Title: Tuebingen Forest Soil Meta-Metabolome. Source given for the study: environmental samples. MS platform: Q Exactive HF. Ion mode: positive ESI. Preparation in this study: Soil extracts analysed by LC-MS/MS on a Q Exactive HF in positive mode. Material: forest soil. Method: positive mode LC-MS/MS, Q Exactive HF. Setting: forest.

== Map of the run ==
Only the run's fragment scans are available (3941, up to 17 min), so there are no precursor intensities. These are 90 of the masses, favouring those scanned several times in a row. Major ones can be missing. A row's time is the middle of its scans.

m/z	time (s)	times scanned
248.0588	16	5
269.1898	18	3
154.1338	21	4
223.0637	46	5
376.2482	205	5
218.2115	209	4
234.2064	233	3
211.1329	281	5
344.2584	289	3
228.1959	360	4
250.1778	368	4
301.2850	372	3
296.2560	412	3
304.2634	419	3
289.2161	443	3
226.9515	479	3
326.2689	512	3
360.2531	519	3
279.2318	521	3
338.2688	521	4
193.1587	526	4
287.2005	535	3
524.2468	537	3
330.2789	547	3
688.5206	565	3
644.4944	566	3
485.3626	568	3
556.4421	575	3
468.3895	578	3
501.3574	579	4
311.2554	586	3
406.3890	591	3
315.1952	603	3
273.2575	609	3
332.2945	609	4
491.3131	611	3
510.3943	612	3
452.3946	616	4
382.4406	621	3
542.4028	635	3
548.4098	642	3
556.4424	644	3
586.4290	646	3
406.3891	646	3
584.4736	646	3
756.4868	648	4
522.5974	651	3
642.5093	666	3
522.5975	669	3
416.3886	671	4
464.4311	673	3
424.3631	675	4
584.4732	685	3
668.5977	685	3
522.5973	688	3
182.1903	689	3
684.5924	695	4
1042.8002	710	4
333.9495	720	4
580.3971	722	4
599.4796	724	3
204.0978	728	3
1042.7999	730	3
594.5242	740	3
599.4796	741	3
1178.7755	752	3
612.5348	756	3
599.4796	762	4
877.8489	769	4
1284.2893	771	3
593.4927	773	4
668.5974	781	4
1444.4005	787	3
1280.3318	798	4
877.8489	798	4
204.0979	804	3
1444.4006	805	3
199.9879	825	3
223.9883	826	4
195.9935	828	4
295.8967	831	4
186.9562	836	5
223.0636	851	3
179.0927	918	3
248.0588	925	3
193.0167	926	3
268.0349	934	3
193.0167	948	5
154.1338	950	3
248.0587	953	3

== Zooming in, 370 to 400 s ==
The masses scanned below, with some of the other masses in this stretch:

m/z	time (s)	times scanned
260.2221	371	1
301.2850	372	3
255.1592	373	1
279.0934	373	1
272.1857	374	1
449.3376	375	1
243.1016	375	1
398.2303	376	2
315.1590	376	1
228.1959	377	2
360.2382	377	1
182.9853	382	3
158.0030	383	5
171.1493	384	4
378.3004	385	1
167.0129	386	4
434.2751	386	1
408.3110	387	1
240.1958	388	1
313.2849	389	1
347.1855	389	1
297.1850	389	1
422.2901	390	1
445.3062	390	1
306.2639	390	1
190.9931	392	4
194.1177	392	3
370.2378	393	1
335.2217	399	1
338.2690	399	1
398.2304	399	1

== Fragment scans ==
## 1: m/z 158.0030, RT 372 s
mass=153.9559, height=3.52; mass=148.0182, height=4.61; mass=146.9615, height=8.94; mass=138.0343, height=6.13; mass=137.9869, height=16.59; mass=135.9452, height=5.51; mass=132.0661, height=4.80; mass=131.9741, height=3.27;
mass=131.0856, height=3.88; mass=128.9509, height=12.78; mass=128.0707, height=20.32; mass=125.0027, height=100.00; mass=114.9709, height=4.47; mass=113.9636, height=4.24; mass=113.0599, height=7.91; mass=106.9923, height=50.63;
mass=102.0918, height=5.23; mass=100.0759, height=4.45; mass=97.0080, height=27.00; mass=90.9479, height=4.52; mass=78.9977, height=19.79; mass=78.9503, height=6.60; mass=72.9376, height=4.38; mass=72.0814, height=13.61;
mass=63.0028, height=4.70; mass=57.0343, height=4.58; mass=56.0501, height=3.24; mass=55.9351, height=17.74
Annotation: Formula: undetermined. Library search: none.

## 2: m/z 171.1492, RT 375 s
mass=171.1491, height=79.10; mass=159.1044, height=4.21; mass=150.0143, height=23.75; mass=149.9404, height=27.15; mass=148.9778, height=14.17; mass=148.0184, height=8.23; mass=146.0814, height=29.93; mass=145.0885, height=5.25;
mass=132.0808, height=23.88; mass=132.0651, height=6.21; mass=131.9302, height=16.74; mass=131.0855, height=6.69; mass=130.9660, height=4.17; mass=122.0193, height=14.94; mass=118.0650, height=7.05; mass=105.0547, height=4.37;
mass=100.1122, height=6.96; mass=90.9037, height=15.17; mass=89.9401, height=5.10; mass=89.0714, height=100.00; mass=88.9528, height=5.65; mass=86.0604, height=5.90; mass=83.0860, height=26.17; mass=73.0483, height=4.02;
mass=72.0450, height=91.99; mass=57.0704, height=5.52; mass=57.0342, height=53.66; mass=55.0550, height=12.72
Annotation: Likely formula C9H18N2O ([M+H]+, ion C9H19N2O+). Confidence 0.72.

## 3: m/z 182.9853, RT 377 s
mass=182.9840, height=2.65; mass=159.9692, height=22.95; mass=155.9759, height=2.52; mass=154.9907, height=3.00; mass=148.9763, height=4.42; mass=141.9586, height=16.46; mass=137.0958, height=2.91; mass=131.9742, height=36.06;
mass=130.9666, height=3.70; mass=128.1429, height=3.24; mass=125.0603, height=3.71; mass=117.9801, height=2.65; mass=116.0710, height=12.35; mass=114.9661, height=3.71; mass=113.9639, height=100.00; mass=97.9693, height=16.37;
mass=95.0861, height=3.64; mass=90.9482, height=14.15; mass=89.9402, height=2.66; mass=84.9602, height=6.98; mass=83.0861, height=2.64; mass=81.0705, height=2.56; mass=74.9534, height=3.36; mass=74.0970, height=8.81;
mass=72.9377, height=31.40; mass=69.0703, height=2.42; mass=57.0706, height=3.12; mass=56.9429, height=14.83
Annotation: Likely inorganic or metal-containing ion. Confidence 0.80.

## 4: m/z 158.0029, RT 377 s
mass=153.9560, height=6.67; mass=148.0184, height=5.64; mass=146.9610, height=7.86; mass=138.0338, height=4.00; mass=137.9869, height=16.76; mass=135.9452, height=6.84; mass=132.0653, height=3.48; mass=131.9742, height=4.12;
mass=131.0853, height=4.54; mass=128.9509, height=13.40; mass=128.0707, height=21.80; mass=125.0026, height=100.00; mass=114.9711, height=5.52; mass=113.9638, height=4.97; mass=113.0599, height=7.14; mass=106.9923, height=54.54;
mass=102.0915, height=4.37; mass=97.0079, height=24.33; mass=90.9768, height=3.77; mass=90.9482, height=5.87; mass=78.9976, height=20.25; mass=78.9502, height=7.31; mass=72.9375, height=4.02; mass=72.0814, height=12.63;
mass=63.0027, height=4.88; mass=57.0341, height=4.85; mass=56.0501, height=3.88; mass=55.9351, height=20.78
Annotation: Formula: undetermined. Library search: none.

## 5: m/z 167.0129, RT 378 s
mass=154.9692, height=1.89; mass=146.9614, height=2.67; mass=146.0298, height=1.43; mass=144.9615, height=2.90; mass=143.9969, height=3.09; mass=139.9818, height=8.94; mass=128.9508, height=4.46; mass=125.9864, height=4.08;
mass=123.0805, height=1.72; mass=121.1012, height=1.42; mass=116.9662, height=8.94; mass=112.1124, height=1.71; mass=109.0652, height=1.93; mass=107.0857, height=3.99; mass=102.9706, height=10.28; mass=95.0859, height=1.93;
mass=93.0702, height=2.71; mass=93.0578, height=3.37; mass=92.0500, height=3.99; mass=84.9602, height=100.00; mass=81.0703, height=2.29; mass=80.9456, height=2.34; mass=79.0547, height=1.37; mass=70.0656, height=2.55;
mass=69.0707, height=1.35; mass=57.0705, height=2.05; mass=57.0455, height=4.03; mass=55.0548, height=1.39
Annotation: Likely inorganic or metal-containing ion. Confidence 0.80.

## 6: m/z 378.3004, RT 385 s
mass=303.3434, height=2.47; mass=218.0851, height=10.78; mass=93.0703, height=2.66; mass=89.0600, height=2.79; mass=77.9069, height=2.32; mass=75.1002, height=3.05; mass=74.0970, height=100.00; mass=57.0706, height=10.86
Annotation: Ion formula C23H40NO3+; adduct and structure open. Confidence 0.99.

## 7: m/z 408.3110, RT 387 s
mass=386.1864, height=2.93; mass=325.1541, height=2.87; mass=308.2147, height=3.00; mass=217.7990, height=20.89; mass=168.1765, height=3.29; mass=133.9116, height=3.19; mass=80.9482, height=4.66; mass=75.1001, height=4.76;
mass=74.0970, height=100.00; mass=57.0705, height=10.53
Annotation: Ion formula C24H42NO4+; adduct and structure open. A better scan would help confirm this. Confidence 0.98.

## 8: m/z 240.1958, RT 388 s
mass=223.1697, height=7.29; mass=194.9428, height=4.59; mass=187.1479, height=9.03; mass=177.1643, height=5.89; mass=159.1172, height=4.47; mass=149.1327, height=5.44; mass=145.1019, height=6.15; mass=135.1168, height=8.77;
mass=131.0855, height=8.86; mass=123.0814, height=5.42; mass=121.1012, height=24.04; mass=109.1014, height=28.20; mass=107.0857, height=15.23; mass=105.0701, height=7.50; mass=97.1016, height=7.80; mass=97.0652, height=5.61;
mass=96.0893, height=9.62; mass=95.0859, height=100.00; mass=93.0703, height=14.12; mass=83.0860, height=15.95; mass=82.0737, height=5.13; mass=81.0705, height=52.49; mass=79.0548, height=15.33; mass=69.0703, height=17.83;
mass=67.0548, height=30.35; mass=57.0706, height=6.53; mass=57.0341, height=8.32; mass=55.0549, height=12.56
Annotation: Ion formula C14H26NO2+; adduct and structure open. Confidence 0.99.

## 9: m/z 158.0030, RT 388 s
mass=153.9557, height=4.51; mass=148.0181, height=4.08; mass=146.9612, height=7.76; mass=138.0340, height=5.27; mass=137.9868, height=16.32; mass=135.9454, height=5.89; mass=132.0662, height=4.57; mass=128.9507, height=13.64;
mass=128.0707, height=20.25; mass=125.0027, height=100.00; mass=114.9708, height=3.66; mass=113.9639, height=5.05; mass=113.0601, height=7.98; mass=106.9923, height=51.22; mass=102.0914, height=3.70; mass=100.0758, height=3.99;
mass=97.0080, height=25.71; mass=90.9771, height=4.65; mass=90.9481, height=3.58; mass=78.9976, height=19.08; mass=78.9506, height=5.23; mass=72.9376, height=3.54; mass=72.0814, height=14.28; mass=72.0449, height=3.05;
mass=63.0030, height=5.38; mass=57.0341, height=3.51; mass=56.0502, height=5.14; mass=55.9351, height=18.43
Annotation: Formula: undetermined. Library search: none.

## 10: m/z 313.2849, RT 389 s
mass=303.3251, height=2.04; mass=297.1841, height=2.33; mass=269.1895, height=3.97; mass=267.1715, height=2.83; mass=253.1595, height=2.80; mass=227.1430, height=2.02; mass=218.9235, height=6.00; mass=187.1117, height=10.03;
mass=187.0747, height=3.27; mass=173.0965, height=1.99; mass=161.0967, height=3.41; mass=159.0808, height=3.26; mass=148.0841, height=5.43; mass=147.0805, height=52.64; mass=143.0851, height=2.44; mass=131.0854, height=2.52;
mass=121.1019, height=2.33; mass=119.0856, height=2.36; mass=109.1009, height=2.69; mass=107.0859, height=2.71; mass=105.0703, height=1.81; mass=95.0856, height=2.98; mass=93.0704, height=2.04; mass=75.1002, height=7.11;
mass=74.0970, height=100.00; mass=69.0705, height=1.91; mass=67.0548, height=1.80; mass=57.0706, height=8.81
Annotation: Ion formula probably C18H37N2O2+. Another ion of the same compound would help confirm this. Confidence 0.86.

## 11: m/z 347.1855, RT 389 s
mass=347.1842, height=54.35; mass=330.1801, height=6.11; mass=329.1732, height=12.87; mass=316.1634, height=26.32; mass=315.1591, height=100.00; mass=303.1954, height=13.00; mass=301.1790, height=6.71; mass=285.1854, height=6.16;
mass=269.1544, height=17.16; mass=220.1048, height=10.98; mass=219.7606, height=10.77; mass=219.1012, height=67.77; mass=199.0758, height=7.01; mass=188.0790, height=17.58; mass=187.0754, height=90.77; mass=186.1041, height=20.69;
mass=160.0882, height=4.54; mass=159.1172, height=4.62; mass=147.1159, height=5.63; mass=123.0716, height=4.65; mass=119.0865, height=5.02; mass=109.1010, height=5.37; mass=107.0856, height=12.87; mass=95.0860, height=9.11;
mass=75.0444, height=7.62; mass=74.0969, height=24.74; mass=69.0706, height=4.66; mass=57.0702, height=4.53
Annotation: Likely formula C20H26O5 ([M+H]+, ion C20H27O5+). Confidence 0.92.
Structure candidates for C20H26O5 [M+H]+, most likely first:
- COC(=O)C1(C)CCCC2(C)c3cc(OC)c(C(=O)O)cc3CCC12 (0.16)
- COC(=O)c1cc(O)cc2c1CCC1C(C)(C(=O)OC)CCCC21C (0.08)
- COC(=O)c1cc2c(cc1O)C1(C)CCCC(C)(C(=O)OC)C1CC2 (0.07)
- COC(=O)c1cc2c(cc1OC)C1CCCC(C)(C(=O)OC)C1CC2 (0.05)
- other (0.64)

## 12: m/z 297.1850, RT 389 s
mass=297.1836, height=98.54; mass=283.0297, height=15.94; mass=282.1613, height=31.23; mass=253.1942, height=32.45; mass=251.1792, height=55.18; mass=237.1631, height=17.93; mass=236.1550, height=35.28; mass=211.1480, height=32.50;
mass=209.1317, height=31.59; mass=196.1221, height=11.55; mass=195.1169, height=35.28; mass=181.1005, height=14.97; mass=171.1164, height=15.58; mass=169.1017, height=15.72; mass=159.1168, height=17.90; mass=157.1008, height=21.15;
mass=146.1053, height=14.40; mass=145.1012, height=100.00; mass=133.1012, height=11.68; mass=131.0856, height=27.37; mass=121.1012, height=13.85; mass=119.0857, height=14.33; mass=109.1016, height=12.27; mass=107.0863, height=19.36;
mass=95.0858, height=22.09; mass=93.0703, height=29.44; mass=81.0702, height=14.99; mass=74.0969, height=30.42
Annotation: Ion formula C20H25O2+; adduct and structure open. Confidence 1.00. Class: Prenol lipids.

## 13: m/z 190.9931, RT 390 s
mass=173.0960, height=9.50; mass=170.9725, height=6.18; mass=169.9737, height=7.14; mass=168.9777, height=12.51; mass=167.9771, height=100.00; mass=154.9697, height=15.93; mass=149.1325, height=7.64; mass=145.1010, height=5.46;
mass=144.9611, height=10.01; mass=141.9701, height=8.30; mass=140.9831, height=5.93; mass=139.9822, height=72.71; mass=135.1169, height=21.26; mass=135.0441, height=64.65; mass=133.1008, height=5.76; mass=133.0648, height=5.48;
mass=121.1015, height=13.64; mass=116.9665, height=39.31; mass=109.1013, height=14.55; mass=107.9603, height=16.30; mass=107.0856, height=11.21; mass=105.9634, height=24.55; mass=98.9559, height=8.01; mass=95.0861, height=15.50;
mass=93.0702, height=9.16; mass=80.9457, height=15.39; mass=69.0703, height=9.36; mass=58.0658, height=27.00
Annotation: Likely inorganic or metal-containing ion. Confidence 0.80.

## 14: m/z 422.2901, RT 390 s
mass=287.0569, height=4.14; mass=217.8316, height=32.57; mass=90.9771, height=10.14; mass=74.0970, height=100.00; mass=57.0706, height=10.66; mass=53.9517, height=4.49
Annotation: Ion formula probably C24H40NO5+. Confidence 0.63.

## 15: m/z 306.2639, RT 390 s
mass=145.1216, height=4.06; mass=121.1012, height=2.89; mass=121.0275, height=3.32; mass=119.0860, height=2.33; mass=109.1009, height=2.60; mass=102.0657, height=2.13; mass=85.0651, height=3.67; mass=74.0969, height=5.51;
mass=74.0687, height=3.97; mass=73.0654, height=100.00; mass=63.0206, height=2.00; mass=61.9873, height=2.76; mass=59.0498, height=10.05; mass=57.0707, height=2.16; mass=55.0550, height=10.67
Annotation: Ion formula probably C16H36NO4+. Confidence 0.66.
Structure candidates for C16H32O4 [M+NH4]+, most likely first:
- 1,6,11,16-tetraoxacycloicosane, C1CCOCCCCOCCCCOCCCCOC1 (0.18)
- other (0.82)

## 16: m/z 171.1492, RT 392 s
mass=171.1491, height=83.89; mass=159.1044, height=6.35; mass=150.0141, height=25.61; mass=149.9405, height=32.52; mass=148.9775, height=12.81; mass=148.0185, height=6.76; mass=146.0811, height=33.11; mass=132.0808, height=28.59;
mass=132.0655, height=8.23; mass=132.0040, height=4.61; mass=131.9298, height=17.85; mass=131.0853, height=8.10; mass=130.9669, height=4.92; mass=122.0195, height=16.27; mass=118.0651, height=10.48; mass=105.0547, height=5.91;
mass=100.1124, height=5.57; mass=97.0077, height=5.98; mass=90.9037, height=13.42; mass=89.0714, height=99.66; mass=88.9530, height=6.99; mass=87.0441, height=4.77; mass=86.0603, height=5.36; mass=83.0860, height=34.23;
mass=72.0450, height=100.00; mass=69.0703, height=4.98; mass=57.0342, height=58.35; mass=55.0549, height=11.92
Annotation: Likely formula C9H18N2O ([M+H]+, ion C9H19N2O+). Confidence 0.72.

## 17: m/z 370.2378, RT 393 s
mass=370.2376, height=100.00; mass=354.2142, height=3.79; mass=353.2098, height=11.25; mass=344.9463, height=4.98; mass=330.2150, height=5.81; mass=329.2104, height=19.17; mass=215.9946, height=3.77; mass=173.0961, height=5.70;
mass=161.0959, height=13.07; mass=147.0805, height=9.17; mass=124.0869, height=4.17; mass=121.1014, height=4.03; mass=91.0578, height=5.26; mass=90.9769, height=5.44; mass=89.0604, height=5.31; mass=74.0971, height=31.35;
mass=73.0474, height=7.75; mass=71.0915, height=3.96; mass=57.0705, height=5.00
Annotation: Ion formula probably C23H32NO3+.

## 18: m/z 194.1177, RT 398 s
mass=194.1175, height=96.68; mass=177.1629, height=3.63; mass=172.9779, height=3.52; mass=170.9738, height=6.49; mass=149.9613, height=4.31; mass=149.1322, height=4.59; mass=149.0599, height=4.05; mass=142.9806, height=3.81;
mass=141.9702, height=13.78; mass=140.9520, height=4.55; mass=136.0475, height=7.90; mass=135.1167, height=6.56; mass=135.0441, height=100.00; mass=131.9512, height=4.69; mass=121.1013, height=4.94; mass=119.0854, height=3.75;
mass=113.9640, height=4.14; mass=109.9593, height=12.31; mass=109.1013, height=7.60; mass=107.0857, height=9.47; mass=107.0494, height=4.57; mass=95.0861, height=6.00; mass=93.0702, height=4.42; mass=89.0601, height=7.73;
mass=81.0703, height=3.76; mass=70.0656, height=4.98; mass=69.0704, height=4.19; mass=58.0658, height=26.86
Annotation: Mass differences fit C3H9N to 135.0441. Likely formula C11H15NO2 ([M+H]+, ion C11H16NO2+). Confidence 0.81.

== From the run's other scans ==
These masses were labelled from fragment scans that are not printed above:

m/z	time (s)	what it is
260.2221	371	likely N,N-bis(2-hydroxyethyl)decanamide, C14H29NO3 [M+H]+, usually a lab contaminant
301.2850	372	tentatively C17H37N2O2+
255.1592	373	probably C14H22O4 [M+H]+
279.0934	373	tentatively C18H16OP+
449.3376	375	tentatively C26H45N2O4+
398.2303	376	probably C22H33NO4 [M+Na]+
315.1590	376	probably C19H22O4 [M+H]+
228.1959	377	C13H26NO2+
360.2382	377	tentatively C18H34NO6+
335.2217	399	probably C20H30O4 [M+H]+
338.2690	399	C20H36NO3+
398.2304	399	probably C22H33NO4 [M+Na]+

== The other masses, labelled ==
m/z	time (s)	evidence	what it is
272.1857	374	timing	probably [M+NH4]+ of the molecule that gives 255.1592 (C14H22O4)
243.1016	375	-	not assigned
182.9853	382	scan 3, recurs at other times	probably an inorganic or metal-containing ion (perhaps background, or a peak's tail)
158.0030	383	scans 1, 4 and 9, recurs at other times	not assigned (perhaps background, or a peak's tail)
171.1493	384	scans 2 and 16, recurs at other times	probably C9H18N2O [M+H]+ (perhaps background, or a peak's tail)
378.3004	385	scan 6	C23H40NO3+
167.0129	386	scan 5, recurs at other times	probably an inorganic or metal-containing ion (perhaps background, or a peak's tail)
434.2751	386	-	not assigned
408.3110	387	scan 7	probably C24H42NO4+
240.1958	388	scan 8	C14H26NO2+
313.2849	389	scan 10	tentatively C18H37N2O2+
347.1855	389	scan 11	probably C20H26O5 [M+H]+
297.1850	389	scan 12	C20H25O2+
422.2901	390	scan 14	tentatively C24H40NO5+
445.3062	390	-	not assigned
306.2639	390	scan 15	tentatively C16H36NO4+
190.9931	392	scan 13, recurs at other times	probably an inorganic or metal-containing ion (perhaps background, or a peak's tail)
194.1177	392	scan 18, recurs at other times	probably C11H15NO2 [M+H]+ (perhaps background, or a peak's tail)
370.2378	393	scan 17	tentatively C23H32NO3+

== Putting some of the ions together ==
- At 373 s, 2 masses probably come from one molecule, C14H22O4: 255.1592 [M+H]+ and 272.1857 [M+NH4]+.